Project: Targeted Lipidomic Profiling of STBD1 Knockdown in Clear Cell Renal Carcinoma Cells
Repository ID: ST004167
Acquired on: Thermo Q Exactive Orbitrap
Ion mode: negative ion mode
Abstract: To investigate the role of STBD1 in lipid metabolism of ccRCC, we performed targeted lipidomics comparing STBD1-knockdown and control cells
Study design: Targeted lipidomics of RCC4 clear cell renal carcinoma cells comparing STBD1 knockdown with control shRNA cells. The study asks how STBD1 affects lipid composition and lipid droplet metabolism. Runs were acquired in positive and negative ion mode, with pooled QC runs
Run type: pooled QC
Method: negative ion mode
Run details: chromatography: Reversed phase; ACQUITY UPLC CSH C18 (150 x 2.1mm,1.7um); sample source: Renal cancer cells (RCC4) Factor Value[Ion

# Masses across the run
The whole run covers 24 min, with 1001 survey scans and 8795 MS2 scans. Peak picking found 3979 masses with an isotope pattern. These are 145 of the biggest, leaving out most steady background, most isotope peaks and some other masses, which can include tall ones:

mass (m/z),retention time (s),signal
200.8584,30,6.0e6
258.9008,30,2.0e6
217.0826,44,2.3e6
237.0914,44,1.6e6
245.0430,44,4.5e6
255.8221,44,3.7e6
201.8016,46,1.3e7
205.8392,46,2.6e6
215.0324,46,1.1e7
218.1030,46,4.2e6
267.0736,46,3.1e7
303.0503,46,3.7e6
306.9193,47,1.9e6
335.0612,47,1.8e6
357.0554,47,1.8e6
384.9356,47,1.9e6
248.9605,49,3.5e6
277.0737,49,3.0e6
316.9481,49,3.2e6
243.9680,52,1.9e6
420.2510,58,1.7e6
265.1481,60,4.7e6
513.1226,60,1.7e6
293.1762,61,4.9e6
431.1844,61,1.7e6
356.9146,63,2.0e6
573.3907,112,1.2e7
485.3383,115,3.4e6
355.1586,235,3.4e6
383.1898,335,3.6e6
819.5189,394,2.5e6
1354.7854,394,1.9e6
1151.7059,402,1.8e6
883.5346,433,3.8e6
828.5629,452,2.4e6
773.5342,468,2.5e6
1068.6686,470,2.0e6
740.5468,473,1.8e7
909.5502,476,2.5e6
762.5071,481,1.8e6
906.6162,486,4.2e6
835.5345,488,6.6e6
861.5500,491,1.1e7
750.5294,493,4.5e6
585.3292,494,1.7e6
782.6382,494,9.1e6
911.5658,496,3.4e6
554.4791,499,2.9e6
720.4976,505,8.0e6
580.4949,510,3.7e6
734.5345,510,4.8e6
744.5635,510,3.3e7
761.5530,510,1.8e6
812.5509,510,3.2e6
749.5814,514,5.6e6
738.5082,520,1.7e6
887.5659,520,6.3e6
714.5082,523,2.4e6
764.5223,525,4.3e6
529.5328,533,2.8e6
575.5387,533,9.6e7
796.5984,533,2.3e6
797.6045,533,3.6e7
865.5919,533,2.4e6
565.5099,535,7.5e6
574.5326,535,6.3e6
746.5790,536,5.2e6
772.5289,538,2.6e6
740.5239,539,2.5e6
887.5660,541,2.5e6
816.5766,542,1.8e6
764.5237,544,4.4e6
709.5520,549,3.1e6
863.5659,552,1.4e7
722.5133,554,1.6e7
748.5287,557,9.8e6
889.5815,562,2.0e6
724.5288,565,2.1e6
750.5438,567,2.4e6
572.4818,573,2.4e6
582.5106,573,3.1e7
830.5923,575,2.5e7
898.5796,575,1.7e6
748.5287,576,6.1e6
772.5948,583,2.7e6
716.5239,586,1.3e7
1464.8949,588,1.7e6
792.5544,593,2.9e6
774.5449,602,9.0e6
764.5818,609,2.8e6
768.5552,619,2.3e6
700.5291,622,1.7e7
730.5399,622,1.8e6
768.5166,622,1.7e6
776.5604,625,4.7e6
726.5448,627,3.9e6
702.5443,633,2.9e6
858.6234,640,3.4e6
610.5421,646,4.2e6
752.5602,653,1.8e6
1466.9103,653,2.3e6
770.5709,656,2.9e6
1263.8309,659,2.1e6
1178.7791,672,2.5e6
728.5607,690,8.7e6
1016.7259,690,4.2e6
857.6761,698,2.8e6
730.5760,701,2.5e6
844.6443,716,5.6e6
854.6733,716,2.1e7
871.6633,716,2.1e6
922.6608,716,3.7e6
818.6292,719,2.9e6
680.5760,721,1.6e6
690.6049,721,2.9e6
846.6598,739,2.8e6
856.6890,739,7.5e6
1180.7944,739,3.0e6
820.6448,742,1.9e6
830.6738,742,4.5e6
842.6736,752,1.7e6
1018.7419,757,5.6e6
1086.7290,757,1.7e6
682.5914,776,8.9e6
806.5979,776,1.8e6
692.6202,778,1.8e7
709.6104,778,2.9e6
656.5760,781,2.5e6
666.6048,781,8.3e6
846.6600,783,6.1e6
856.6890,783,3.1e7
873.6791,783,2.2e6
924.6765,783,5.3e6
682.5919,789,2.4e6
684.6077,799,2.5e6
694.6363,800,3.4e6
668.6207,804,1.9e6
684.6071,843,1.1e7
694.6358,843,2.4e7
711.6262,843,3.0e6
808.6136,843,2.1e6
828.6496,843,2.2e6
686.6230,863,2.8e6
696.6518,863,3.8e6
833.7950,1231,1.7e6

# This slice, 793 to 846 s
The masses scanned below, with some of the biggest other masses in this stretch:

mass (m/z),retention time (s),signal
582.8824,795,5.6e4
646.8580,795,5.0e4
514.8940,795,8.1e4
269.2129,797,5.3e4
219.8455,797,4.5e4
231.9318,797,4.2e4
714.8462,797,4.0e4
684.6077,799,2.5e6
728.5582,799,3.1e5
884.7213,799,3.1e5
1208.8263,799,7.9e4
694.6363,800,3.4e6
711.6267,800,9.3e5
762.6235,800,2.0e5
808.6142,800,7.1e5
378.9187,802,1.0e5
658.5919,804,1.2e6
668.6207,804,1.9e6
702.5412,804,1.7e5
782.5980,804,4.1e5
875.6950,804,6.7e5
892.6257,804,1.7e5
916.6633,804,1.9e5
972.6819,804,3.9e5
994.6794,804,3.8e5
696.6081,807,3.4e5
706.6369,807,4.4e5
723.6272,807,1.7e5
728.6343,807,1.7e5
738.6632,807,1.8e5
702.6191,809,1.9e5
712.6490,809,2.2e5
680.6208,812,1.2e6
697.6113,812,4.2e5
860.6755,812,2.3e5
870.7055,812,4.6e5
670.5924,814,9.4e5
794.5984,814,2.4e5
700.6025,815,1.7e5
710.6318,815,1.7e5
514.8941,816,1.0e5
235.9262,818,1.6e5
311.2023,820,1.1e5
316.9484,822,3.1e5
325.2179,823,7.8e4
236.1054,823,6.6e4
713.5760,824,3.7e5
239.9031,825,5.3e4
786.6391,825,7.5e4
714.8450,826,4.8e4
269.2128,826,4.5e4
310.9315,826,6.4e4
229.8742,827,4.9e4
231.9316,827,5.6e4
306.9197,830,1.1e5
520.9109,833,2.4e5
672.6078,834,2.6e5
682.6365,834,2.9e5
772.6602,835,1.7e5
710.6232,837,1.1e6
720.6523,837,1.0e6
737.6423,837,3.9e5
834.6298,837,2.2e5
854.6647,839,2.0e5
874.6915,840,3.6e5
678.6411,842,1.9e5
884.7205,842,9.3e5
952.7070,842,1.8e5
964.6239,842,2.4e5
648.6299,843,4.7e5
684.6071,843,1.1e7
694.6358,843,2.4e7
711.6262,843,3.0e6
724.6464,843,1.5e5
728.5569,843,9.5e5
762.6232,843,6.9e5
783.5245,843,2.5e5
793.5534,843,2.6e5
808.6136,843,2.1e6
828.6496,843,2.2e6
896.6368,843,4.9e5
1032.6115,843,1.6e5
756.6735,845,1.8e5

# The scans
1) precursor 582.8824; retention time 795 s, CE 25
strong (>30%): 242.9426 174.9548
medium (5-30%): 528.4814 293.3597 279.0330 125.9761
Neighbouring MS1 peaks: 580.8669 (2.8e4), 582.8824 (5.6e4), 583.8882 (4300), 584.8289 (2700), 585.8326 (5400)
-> Reads as inorganic or metal-containing ion. Estimated probability 0.65.

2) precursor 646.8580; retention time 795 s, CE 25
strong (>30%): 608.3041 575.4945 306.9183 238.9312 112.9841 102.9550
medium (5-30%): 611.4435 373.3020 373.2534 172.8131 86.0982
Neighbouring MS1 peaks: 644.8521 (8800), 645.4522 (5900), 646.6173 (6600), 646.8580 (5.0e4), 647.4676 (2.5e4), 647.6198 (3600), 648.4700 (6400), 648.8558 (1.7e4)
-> Reads as inorganic or metal-containing ion. This scan alone may not settle the call. Estimated probability 0.78.

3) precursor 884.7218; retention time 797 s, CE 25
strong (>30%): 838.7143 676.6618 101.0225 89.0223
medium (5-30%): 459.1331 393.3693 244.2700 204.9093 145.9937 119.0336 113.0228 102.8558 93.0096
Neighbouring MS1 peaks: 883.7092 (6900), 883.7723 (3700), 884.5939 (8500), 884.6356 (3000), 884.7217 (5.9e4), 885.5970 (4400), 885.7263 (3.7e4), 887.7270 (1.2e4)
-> Composition C51H98NO10-; not identified further.

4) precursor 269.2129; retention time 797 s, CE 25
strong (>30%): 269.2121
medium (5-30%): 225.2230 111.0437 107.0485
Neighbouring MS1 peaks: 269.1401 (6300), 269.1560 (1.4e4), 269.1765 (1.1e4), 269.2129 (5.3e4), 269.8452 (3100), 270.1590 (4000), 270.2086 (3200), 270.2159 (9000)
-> Best ion formula, uncertain: C16H29O3-. This scan alone may not settle the call.

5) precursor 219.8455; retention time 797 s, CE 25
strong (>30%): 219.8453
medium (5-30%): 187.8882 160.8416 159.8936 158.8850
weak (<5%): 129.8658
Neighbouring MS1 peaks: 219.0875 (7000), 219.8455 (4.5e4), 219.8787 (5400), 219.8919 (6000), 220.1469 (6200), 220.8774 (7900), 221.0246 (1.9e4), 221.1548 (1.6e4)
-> Reads as inorganic or metal-containing ion. Estimated probability 0.80.

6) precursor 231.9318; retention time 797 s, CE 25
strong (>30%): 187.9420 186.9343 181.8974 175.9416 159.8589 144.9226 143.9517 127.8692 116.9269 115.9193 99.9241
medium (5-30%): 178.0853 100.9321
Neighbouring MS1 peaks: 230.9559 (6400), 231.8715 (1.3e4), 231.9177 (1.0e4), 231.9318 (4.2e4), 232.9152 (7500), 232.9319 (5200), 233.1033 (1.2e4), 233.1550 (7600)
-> Reads as inorganic or metal-containing ion. Estimated probability 0.80.

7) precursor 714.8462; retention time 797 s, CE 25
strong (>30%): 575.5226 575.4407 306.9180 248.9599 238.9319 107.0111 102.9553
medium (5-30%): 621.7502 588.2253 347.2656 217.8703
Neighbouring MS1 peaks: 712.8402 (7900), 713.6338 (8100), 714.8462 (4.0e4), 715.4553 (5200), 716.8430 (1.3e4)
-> Probably not a sample metabolite as such: salt cluster ion, C10H10O20ClNa10-. This scan alone may not settle the call. Estimated probability 0.76.

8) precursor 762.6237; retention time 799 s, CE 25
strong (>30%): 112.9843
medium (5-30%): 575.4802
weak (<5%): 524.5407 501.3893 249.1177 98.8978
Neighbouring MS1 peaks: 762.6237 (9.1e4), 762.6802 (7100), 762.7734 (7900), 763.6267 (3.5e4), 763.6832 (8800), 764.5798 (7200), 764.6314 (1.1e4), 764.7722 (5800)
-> Composition C44H83F3NO5-; not identified further. Another ion of the same compound would help confirm this.

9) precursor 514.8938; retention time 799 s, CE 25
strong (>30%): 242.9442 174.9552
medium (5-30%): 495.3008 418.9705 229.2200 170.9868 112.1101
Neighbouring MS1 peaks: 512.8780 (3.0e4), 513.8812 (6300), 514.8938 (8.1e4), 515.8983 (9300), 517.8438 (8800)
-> Reads as inorganic or metal-containing ion. This scan alone may not settle the call. Estimated probability 0.78.

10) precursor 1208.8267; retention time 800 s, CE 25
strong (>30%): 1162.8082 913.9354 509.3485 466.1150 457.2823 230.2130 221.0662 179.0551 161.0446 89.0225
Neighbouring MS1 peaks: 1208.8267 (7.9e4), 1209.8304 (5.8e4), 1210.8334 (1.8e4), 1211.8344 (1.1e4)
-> C63H118NO20-; most likely C62H117NO18 as [M+HCOO]-. No structure assigned. Estimated probability 0.72.
Annotated peaks:
- 161.0446 = C6H9O5-
- 179.0551 = C6H11O6-
- 221.0662 = C8H13O7-
- 230.2130 = C13H28NO2-
- 457.2823 = C27H39NO5-•
- 466.1150 = C24H20NO9-
- 509.3485 = C29H49O7-

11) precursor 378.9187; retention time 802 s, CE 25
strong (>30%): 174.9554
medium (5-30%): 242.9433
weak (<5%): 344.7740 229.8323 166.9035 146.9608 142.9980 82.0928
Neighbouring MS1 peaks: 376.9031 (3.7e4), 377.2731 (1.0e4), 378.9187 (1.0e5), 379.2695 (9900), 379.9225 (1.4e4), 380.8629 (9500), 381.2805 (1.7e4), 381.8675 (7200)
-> Reads as inorganic or metal-containing ion. Estimated probability 0.80.

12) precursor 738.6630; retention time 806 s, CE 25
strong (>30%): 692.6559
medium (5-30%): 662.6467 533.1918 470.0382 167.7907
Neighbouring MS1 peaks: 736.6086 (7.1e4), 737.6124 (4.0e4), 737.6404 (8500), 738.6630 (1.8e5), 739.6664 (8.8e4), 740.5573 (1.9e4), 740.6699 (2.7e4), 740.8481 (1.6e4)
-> Best ion formula, uncertain: C45H88NO6-. Estimated probability 0.86.
Annotated peaks:
- 662.6467 = C43H84NO3- loss of C2H4O3
- 692.6559 = C44H86NO4- loss of CH2O2

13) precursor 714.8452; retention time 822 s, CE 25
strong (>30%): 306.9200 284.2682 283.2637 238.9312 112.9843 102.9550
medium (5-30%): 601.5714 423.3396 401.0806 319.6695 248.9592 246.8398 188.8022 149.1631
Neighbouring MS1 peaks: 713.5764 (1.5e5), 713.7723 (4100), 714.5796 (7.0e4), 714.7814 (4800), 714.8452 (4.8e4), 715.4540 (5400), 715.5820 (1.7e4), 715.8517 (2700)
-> Probably not a sample metabolite as such: salt cluster ion, C10H10O20ClNa10-. This scan alone may not settle the call. Estimated probability 0.76. The spectrum may be mixed.

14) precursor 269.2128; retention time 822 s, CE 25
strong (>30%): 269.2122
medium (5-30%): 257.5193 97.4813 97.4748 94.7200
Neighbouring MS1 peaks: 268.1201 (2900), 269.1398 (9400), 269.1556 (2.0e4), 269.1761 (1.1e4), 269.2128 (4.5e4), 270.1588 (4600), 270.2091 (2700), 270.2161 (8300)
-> Best ion formula, uncertain: C16H29O3-. This scan alone may not settle the call. The spectrum may be mixed.

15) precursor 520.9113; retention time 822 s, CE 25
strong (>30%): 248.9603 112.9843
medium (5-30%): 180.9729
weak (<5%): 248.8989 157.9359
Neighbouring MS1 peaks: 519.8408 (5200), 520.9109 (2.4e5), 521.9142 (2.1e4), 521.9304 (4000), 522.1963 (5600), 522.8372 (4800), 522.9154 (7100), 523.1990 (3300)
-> Reads as inorganic or metal-containing ion. Estimated probability 0.80.

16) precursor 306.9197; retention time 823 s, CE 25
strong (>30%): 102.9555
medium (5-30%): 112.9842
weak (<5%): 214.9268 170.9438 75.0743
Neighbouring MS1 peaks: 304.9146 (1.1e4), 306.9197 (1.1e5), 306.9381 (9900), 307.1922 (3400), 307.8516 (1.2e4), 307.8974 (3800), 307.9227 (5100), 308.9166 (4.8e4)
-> Reads as inorganic or metal-containing ion. Estimated probability 0.80.

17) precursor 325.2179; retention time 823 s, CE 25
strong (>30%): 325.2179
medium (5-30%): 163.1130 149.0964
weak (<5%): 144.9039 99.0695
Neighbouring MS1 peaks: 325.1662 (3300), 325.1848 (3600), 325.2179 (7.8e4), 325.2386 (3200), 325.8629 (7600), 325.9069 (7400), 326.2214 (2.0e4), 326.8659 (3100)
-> Best ion formula, uncertain: C22H29O2-. Estimated probability 0.84.
Annotated peaks:
- 149.0964 = C10H13O- loss of C12H16O
- 163.1130 = C11H15O- loss of C11H14O
- 325.2179 = C22H29O2- precursor

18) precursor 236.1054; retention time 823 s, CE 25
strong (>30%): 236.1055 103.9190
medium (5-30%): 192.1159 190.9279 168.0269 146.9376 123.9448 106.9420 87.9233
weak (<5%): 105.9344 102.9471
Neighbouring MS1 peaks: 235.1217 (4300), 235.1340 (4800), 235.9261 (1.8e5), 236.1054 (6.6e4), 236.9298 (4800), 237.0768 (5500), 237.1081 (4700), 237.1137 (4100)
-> Reads as inorganic or metal-containing ion. Estimated probability 0.80. The spectrum may be mixed.

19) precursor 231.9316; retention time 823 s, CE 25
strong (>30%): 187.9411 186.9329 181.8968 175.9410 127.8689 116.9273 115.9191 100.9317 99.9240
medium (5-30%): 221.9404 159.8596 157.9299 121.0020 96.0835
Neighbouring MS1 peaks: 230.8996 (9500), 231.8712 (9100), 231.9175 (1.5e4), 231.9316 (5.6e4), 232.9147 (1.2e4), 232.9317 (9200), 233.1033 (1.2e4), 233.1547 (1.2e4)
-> Reads as inorganic or metal-containing ion. Estimated probability 0.80.

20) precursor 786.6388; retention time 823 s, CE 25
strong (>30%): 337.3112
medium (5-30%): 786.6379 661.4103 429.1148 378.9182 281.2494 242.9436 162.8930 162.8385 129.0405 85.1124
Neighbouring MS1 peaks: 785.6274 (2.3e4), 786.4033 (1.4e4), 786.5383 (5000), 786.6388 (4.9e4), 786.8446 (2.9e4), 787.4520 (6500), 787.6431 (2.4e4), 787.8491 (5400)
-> Tentatively the lipid PE O-40:1 (C45H90NO7P, [M-H]-). Estimated probability 0.58. The spectrum may be mixed.
Annotated peaks:
- 281.2494 = C18H33O2-
- 337.3112 = C22H41O2-
- 786.6379 = C45H89NO7P- precursor

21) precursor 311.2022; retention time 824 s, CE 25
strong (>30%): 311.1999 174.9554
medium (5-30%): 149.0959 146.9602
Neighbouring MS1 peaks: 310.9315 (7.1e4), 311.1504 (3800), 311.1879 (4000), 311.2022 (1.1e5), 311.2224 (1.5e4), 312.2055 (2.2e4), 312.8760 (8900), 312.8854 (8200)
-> Best ion formula, uncertain: C21H27O2-.

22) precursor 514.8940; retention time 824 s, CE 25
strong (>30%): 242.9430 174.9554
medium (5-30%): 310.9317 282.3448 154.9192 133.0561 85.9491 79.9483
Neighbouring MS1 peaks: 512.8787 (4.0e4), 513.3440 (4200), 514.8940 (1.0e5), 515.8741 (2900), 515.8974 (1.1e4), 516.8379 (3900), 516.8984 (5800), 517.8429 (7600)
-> Reads as inorganic or metal-containing ion. Estimated probability 0.80.

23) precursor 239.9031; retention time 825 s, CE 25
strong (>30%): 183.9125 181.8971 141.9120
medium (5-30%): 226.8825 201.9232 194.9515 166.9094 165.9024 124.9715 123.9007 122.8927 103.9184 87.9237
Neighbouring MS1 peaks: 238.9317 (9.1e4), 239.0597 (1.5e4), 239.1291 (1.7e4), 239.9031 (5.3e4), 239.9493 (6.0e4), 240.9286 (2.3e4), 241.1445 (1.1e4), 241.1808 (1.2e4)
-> Reads as inorganic or metal-containing ion. Estimated probability 0.80. The spectrum may be mixed.

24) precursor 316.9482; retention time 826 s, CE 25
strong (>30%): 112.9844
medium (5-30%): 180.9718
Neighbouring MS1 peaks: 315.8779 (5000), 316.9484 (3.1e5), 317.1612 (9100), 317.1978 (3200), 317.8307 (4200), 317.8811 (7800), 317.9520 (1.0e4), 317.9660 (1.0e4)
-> Reads as inorganic or metal-containing ion. Estimated probability 0.80.

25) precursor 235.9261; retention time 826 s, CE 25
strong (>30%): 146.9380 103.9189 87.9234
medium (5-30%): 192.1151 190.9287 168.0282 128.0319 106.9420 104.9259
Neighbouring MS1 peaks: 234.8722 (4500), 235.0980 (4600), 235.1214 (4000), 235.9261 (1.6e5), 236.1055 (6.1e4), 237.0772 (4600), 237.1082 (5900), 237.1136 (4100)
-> Reads as inorganic or metal-containing ion. Estimated probability 0.80.

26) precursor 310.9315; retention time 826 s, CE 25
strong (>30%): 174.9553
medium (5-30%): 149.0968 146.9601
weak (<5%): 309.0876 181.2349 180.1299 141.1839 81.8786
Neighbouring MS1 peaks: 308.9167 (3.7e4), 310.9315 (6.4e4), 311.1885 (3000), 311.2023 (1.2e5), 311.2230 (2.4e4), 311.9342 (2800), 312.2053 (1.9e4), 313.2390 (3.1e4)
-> Reads as inorganic or metal-containing ion. This scan alone may not settle the call. Estimated probability 0.78. The spectrum may be mixed.

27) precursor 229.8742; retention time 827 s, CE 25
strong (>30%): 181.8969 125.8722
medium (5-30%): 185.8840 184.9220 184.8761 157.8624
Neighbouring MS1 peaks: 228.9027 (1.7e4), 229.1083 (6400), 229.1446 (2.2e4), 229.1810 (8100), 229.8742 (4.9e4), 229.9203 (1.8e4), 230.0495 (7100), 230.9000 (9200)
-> Reads as inorganic or metal-containing ion. Estimated probability 0.80.

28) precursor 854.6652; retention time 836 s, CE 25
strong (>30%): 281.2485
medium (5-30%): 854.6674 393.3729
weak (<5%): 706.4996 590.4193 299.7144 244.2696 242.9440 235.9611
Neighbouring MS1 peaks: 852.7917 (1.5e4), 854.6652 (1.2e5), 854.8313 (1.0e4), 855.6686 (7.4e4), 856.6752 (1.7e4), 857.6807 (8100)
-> Composition C49H93NO8P-; not identified further. Estimated probability 0.99. Class: Glycerophospholipids.
Annotated peaks:
- 281.2485 = C18H33O2-
- 393.3729 = C26H49O2-
- 854.6674 = C49H93NO8P- precursor

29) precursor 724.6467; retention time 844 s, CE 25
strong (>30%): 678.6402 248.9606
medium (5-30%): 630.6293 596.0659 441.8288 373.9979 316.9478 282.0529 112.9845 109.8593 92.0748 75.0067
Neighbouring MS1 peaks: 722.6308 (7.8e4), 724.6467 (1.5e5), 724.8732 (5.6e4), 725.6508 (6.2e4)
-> Composition C44H86NO6-; not identified further. Much of the strong signal is not assigned to this ion.

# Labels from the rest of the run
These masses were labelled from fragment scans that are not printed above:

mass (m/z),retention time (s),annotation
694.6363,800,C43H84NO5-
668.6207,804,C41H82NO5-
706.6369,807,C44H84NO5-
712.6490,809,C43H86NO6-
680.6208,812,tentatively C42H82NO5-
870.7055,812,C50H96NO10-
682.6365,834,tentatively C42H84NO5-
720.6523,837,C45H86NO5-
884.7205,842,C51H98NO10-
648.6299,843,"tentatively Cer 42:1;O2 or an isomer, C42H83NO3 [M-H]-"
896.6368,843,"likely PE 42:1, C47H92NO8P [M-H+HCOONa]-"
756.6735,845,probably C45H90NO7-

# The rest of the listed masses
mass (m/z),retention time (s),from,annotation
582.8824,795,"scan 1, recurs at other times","probably an inorganic or metal-containing ion (perhaps background, or a peak's tail)"
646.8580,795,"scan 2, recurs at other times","probably an inorganic or metal-containing ion (perhaps background, or a peak's tail)"
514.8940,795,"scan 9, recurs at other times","probably an inorganic or metal-containing ion (perhaps background, or a peak's tail)"
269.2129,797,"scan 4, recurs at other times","tentatively C16H29O3- (perhaps background, or a peak's tail)"
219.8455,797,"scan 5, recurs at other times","probably an inorganic or metal-containing ion (perhaps background, or a peak's tail)"
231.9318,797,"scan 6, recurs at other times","probably an inorganic or metal-containing ion (perhaps background, or a peak's tail)"
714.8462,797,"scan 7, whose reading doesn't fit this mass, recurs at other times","no label (perhaps background, or a peak's tail)"
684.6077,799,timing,probably [M+Cl]- of the molecule that gives 694.6363 (C42H83NO3)
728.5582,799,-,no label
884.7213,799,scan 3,probably C51H98NO10-
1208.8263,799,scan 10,probably C62H117NO18 [M+HCOO]-
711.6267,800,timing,probably [M+NO3]- of the molecule that gives 694.6363 (C42H83NO3)
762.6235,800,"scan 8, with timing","probably C44H83F3NO5-, though it may just be [M+HCOO+HCOONa]- of the molecule that gives 694.6363 (C42H83NO3)"
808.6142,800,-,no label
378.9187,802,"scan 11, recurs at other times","probably an inorganic or metal-containing ion (perhaps background, or a peak's tail)"
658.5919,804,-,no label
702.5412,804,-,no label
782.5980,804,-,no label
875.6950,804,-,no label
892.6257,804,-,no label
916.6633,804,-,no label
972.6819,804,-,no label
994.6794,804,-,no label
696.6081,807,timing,probably [M+Cl]- of the molecule that gives 706.6369 (C43H83NO3)
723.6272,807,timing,probably [M+NO3]- of the molecule that gives 706.6369 (C43H83NO3)
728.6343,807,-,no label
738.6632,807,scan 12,tentatively C45H88NO6-
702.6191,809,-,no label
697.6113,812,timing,probably [M+NO3]- of the molecule that gives 680.6208 (tentatively C41H81NO3)
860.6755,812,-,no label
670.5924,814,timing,probably [M+Cl]- of the molecule that gives 680.6208 (tentatively C41H81NO3)
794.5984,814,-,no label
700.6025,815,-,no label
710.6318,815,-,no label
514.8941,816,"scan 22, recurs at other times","probably an inorganic or metal-containing ion (perhaps background, or a peak's tail)"
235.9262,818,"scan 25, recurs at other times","probably an inorganic or metal-containing ion (perhaps background, or a peak's tail)"
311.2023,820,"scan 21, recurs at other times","tentatively C21H27O2- (perhaps background, or a peak's tail)"
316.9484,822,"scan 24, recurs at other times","probably an inorganic or metal-containing ion (perhaps background, or a peak's tail)"
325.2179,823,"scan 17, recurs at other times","tentatively C22H29O2- (perhaps background, or a peak's tail)"
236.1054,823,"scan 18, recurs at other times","probably an inorganic or metal-containing ion (perhaps background, or a peak's tail)"
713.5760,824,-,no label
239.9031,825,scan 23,probably an inorganic or metal-containing ion
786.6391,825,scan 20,"tentatively PE O-40:1, C45H90NO7P [M-H]- (the spectrum may be mixed)"
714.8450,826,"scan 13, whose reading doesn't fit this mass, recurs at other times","no label (perhaps background, or a peak's tail)"
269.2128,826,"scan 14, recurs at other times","tentatively C16H29O3- (the spectrum may be mixed) (perhaps background, or a peak's tail)"
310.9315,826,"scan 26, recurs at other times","probably an inorganic or metal-containing ion (perhaps background, or a peak's tail)"
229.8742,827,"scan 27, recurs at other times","probably an inorganic or metal-containing ion (perhaps background, or a peak's tail)"
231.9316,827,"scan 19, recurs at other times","probably an inorganic or metal-containing ion (perhaps background, or a peak's tail)"
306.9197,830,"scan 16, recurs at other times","probably an inorganic or metal-containing ion (perhaps background, or a peak's tail)"
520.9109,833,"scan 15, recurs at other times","probably an inorganic or metal-containing ion (perhaps background, or a peak's tail)"
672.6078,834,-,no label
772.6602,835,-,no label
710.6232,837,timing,probably [M+Cl]- of the molecule that gives 720.6523 (C44H85NO3)
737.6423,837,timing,probably [M+NO3]- of the molecule that gives 720.6523 (C44H85NO3)
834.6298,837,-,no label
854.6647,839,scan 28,C49H93NO8P-
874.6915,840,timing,probably [M+Cl]- of the molecule that gives 884.7205 (C50H97NO8)
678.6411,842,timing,probably an in-source fragment of the molecule that gives 724.6464 (C44H86NO6-)
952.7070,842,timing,probably [M+HCOO+HCOONa]- of the molecule that gives 884.7205 (C50H97NO8)
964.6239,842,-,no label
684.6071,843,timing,probably [M+Cl]- of the molecule that gives 648.6299 (tentatively Cer 42:1;O2 or an isomer)
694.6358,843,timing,probably [M+HCOO]- of the molecule that gives 648.6299 (tentatively Cer 42:1;O2 or an isomer)
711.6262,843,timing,probably [M+NO3]- of the molecule that gives 648.6299 (tentatively Cer 42:1;O2 or an isomer)
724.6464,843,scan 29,probably C44H86NO6- (the spectrum may be mixed)
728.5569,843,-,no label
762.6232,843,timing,probably [M+CF3COO]- of the molecule that gives 648.6299 (tentatively Cer 42:1;O2 or an isomer)
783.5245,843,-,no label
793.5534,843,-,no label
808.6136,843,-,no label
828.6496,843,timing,probably [M-H]- of the molecule that gives 896.6368 (likely PE 42:1)
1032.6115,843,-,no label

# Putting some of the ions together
- At 800 s, 3 masses probably come from one molecule, C42H83NO3: 694.6363 [M+HCOO]-, 684.6077 [M+Cl]- and 711.6267 [M+NO3]-.
- At 807 s, 3 masses probably come from one molecule, C43H83NO3: 706.6369 [M+HCOO]-, 696.6081 [M+Cl]- and 723.6272 [M+NO3]-.
- At 812 s, 3 masses probably come from one molecule, C41H81NO3: 680.6208 [M+HCOO]-, 670.5924 [M+Cl]- and 697.6113 [M+NO3]-.
- At 837 s, 3 masses probably come from one molecule, C44H85NO3: 720.6523 [M+HCOO]-, 710.6232 [M+Cl]- and 737.6423 [M+NO3]-.
- At 842 s, 3 masses probably come from one molecule, C50H97NO8: 884.7205 [M+HCOO]-, 874.6915 [M+Cl]- and 952.7070 [M+HCOO+HCOONa]-.
- At 843 s, 2 masses probably come from one molecule, likely PE 42:1 (C47H92NO8P): 896.6368 [M-H+HCOONa]- and 828.6496 [M-H]-.
- At 843 s, 5 masses probably come from one molecule, tentatively Cer 42:1;O2 or an isomer (C42H83NO3): 648.6299 [M-H]-, 694.6358 [M+HCOO]-, 684.6071 [M+Cl]-, 711.6262 [M+NO3]- and 762.6232 [M+CF3COO]-.